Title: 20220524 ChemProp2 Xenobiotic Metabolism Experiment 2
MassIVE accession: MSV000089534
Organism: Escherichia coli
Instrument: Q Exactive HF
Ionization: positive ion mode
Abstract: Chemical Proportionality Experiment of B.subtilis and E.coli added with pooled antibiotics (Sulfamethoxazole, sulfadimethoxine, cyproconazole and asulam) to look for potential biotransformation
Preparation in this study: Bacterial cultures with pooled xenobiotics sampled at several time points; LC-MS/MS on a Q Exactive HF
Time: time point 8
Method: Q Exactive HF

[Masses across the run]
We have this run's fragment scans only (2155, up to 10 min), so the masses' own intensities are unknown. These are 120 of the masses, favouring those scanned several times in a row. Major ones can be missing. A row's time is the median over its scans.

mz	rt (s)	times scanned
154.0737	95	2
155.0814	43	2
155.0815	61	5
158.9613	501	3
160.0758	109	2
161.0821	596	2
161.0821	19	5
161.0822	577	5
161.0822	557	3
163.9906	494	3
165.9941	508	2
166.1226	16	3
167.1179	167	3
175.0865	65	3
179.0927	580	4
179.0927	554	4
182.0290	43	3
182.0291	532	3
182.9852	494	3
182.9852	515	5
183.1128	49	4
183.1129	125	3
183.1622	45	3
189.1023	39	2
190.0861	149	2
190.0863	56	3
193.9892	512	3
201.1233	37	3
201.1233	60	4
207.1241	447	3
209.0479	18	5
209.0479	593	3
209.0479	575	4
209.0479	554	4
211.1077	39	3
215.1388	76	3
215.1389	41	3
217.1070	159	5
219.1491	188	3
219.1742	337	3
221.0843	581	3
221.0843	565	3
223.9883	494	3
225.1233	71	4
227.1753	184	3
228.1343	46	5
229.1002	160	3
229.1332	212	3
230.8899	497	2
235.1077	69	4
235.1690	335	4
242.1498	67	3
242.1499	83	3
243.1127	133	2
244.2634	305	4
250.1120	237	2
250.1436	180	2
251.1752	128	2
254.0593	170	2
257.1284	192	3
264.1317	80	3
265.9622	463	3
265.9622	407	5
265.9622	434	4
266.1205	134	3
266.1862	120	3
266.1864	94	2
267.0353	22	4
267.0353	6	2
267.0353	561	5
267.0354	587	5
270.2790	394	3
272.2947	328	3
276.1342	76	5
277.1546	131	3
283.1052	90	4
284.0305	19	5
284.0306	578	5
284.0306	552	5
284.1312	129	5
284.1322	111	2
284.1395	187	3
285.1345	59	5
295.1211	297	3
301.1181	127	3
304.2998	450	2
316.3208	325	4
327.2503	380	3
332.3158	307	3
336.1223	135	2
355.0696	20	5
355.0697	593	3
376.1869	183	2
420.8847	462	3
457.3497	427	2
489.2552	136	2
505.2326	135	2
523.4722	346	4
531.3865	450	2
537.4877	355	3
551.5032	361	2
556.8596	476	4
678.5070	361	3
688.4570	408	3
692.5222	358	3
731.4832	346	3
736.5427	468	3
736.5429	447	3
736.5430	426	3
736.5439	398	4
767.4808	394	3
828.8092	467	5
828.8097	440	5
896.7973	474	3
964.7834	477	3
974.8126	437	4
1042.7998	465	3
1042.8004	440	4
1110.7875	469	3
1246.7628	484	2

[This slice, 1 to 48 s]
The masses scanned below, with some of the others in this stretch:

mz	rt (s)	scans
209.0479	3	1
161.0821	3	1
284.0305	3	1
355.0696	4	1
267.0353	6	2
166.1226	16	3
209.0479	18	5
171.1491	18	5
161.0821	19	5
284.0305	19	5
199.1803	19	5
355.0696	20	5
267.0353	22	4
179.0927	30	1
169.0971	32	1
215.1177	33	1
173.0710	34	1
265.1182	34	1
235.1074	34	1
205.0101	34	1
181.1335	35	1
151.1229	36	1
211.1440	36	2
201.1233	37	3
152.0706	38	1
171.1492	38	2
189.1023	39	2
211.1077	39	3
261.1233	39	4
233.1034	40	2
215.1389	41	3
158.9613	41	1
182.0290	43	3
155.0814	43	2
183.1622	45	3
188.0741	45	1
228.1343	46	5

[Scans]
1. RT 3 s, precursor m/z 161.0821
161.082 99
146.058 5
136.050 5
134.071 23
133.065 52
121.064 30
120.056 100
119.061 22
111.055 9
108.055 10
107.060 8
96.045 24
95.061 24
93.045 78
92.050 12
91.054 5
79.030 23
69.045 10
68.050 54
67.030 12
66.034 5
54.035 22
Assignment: The ion is C8H9N4+.

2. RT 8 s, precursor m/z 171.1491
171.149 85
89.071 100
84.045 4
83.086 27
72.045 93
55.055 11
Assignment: Likely formula C9H18N2O ([M+H]+, ion C9H19N2O+).
Structure candidates for C9H18N2O [M+H]+, most likely first: 3-Cyclohexyl-1,1-dimethylurea, CN(C)C(=O)NC1CCCCC1 0.28; not listed 0.72

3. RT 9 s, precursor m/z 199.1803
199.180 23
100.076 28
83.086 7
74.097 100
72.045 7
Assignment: Likely formula C11H22N2O ([M+H]+, ion C11H23N2O+). Likely class: Organic carbonic acids and derivatives.
Structure candidates for C11H22N2O [M+H]+, most likely first: 3-cyclohexyl-1,1-diethylurea, CCN(CC)C(=O)NC1CCCCC1 0.20; not listed 0.80

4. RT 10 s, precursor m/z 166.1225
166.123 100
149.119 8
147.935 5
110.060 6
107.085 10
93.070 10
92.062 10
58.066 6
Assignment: The ion is C10H16NO+.

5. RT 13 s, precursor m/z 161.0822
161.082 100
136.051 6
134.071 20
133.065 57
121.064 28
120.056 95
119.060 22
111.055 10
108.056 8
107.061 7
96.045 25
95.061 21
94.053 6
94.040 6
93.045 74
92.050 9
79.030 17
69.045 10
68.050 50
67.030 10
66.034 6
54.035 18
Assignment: Assigned product ions: 134.071 C7H8N3+, 120.056 C6H6N3+, 119.060 C7H7N2+, 95.061 C5H7N2+, 93.045 C5H5N2+, 68.050 C4H6N+. The ion is C8H9N4+.

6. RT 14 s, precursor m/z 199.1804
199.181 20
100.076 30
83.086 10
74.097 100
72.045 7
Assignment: Likely formula C11H22N2O ([M+H]+, ion C11H23N2O+). Likely class: Organic carbonic acids and derivatives.
Structure candidates for C11H22N2O [M+H]+, most likely first: 3-cyclohexyl-1,1-diethylurea, CCN(CC)C(=O)NC1CCCCC1 0.20; not listed 0.80

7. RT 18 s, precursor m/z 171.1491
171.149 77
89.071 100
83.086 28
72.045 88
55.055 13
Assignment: Assigned ions: 89.071 C3H9N2O+, 83.086 C6H11+, 72.045 C3H6NO+, 55.055 C4H7+. Likely formula C9H18N2O ([M+H]+, ion C9H19N2O+).
Structure candidates for C9H18N2O [M+H]+, most likely first: 3-Cyclohexyl-1,1-dimethylurea, CN(C)C(=O)NC1CCCCC1 0.28; not listed 0.72

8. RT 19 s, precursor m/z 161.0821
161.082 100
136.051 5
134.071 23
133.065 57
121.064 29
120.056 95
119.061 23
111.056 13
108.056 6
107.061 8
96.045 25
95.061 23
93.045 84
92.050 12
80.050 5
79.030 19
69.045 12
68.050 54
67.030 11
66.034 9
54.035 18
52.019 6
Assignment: The ion is C8H9N4+.

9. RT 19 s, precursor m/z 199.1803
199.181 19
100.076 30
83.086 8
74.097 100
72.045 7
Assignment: Likely formula C11H22N2O ([M+H]+, ion C11H23N2O+). Likely class: Organic carbonic acids and derivatives.
Structure candidates for C11H22N2O [M+H]+, most likely first: 3-cyclohexyl-1,1-diethylurea, CCN(CC)C(=O)NC1CCCCC1 0.20; not listed 0.80

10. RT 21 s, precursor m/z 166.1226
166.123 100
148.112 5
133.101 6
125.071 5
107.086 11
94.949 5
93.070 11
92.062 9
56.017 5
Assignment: Peaks explained: 148.112 C10H14N+, 107.086 C8H11+, 93.070 C7H9+. The ion is C10H16NO+.

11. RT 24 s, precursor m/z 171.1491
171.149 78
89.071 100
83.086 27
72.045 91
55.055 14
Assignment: Likely formula C9H18N2O ([M+H]+, ion C9H19N2O+).
Structure candidates for C9H18N2O [M+H]+, most likely first: 3-Cyclohexyl-1,1-dimethylurea, CN(C)C(=O)NC1CCCCC1 0.28; not listed 0.72

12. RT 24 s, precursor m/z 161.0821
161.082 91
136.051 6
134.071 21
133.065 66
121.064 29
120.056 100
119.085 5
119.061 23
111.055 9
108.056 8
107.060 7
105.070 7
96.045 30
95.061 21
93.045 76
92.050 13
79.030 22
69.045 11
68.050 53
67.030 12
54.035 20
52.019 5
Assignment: The ion is C8H9N4+.

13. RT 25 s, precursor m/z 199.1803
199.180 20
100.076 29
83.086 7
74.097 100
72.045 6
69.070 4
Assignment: Likely formula C11H22N2O ([M+H]+, ion C11H23N2O+). Likely class: Organic carbonic acids and derivatives.
Structure candidates for C11H22N2O [M+H]+, most likely first: 3-cyclohexyl-1,1-diethylurea, CCN(CC)C(=O)NC1CCCCC1 0.20; not listed 0.80

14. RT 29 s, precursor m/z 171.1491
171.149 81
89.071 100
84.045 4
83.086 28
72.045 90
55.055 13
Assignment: Likely formula C9H18N2O ([M+H]+, ion C9H19N2O+).
Structure candidates for C9H18N2O [M+H]+, most likely first: 3-Cyclohexyl-1,1-dimethylurea, CN(C)C(=O)NC1CCCCC1 0.28; not listed 0.72

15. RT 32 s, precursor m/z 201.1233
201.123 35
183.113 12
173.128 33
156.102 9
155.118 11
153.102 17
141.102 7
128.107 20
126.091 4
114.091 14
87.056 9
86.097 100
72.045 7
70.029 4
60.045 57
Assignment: Likely formula C9H16N2O3 ([M+H]+, ion C9H17N2O3+). Likely class: Carboxylic acids and derivatives.

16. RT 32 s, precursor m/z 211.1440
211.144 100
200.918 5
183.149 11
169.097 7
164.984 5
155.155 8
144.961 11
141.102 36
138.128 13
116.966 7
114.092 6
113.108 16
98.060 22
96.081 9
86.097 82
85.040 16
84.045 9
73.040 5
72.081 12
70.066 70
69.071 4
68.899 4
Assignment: Likely formula C11H18N2O2 ([M+H]+, ion C11H19N2O2+). Likely class: Carboxylic acids and derivatives.
Structure candidates for C11H18N2O2 [M+H]+, most likely first: Cyclo(proline-leucine), CC(C)CC1NC(=O)C2CCCN2C1=O 0.14; 3-butan-2-yl-6-cyclopropylpiperazine-2,5-dione, CCC(C)C1NC(=O)C(C2CC2)NC1=O 0.06; 3-cyclopropyl-6-(2-methylpropyl)piperazine-2,5-dione, CC(C)CC1NC(=O)C(C2CC2)NC1=O 0.06; C=CCC1NC(=O)C(CC(C)C)NC1=O (in silico) 0.05; not listed 0.69

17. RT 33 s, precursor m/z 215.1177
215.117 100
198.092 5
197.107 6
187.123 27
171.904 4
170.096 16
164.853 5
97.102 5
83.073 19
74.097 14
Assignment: Assigned ions: 197.107 C13H13N2+, 187.123 C12H15N2+, 170.096 C12H12N+. The ion is C13H15N2O+.

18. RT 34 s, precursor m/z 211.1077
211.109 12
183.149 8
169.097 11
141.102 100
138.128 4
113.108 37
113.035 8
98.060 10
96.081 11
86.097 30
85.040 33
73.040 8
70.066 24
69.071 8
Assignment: The ion is C10H15N2O3+. Likely class: Carboxylic acids and derivatives.

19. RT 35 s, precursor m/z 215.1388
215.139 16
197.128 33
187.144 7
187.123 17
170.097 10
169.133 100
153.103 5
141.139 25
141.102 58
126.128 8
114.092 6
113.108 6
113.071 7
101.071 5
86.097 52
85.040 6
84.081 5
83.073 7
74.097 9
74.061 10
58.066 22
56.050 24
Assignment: Likely formula C10H18N2O3 ([M+H]+, ion C10H19N2O3+).
Structure candidates for C10H18N2O3 [M+H]+, most likely first: CC(C)CC1NC(=O)C(C(C)O)NC1=O 0.20; 3-butan-2-yl-6-(1-hydroxyethyl)piperazine-2,5-dione, CCC(C)C1NC(=O)C(C(C)O)NC1=O (in silico) 0.08; not listed 0.72

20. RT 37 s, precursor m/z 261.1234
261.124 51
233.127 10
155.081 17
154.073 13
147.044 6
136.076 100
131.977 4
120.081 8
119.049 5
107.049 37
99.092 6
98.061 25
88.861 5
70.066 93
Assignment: Assigned ions: 136.076 C8H10NO+, 70.066 C4H8N+. Neutral formula C14H16N2O3 ([M+H]+); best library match cyclo(tyrosyl-prolyl), SMILES O=C1C(Cc2ccc(O)cc2)N=C(O)C2CCCN12.

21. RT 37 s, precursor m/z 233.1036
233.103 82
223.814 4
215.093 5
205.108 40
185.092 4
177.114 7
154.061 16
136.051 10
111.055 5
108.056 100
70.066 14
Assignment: Likely formula C11H12N4O2 ([M+H]+, ion C11H13N4O2+). Likely class: Carboxylic acids and derivatives.
Structure candidates for C11H12N4O2 [M+H]+, most likely first: O=C1C(=Cc2cnc[nH]2)N=C(O)C2CCCN12 (in silico) 0.21; not listed 0.79

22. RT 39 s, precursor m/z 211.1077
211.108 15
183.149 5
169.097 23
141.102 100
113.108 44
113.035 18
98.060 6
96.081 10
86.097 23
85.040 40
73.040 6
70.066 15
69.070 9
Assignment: The ion is C10H15N2O3+. Likely class: Carboxylic acids and derivatives.

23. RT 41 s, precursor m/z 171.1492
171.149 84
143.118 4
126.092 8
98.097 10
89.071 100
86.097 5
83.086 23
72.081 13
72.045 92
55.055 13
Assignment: Fragment formulas: 89.071 C3H9N2O+, 83.086 C6H11+, 72.081 C4H10N+, 72.045 C3H6NO+. Likely formula C9H18N2O ([M+H]+, ion C9H19N2O+).
Structure candidates for C9H18N2O [M+H]+, most likely first: 3-Cyclohexyl-1,1-dimethylurea, CN(C)C(=O)NC1CCCCC1 0.38; not listed 0.62

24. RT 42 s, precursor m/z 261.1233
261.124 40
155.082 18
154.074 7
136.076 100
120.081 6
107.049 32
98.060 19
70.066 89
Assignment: Peaks explained: 136.076 C8H10NO+, 70.066 C4H8N+. [M+H]+, C14H16N2O3, O=C1C(Cc2ccc(O)cc2)N=C(O)C2CCCN12, cyclo(tyrosyl-prolyl) [level 2]

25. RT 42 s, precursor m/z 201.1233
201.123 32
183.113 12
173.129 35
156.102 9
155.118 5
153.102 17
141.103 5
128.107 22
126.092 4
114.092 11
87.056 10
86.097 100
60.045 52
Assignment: Assigned ions: 173.129 C8H17N2O2+, 128.107 C7H14NO+, 86.097 C5H12N+, 60.045 C2H6NO+. Likely formula C9H16N2O3 ([M+H]+, ion C9H17N2O3+). Likely class: Carboxylic acids and derivatives.

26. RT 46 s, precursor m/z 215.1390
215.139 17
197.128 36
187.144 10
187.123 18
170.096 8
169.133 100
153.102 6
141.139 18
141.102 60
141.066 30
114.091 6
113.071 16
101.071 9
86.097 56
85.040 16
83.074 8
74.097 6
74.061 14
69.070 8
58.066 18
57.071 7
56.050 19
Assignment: Assigned ions: 197.128 C10H17N2O2+, 169.133 C9H17N2O+, 141.102 C7H13N2O+, 141.066 C6H9N2O2+, 86.097 C5H12N+, 56.050 C3H6N+. Likely formula C10H18N2O3 ([M+H]+, ion C10H19N2O3+).
Structure candidates for C10H18N2O3 [M+H]+, most likely first: CC(C)CC1NC(=O)C(C(C)O)NC1=O 0.20; 3-butan-2-yl-6-(1-hydroxyethyl)piperazine-2,5-dione, CCC(C)C1NC(=O)C(C(C)O)NC1=O (in silico) 0.08; not listed 0.72

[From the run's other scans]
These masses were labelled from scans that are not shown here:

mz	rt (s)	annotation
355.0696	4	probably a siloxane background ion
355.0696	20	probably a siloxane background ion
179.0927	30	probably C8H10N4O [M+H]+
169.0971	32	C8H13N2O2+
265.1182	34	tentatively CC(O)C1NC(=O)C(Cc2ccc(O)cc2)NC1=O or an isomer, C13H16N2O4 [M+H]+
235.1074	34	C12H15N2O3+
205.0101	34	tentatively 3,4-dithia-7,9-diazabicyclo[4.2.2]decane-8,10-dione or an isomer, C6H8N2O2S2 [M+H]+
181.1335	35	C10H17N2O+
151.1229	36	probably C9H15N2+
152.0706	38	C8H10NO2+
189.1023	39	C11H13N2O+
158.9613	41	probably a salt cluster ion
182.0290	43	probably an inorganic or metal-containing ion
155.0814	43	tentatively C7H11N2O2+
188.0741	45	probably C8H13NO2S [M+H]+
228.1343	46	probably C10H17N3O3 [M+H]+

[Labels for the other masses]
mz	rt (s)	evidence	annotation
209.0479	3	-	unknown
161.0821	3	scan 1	C8H9N4+
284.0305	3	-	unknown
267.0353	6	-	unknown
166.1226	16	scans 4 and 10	C10H16NO+
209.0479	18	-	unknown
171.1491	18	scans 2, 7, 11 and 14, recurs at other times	probably C9H18N2O [M+H]+ (perhaps background, or a peak's tail)
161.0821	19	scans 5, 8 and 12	C8H9N4+
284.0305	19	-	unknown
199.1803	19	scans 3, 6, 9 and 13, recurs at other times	probably C11H22N2O [M+H]+ (perhaps background, or a peak's tail)
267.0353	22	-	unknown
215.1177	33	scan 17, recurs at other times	C13H15N2O+ (perhaps background, or a peak's tail)
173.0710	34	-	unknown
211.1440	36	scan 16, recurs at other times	probably C11H18N2O2 [M+H]+ (perhaps background, or a peak's tail)
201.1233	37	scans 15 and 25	probably C9H16N2O3 [M+H]+
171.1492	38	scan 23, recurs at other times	probably C9H18N2O [M+H]+ (perhaps background, or a peak's tail)
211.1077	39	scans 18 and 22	C10H15N2O3+
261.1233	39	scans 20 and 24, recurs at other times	putatively cyclo(tyrosyl-prolyl), C14H16N2O3 [M+H]+ (perhaps background, or a peak's tail)
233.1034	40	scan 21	probably C11H12N4O2 [M+H]+
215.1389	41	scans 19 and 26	probably C10H18N2O3 [M+H]+
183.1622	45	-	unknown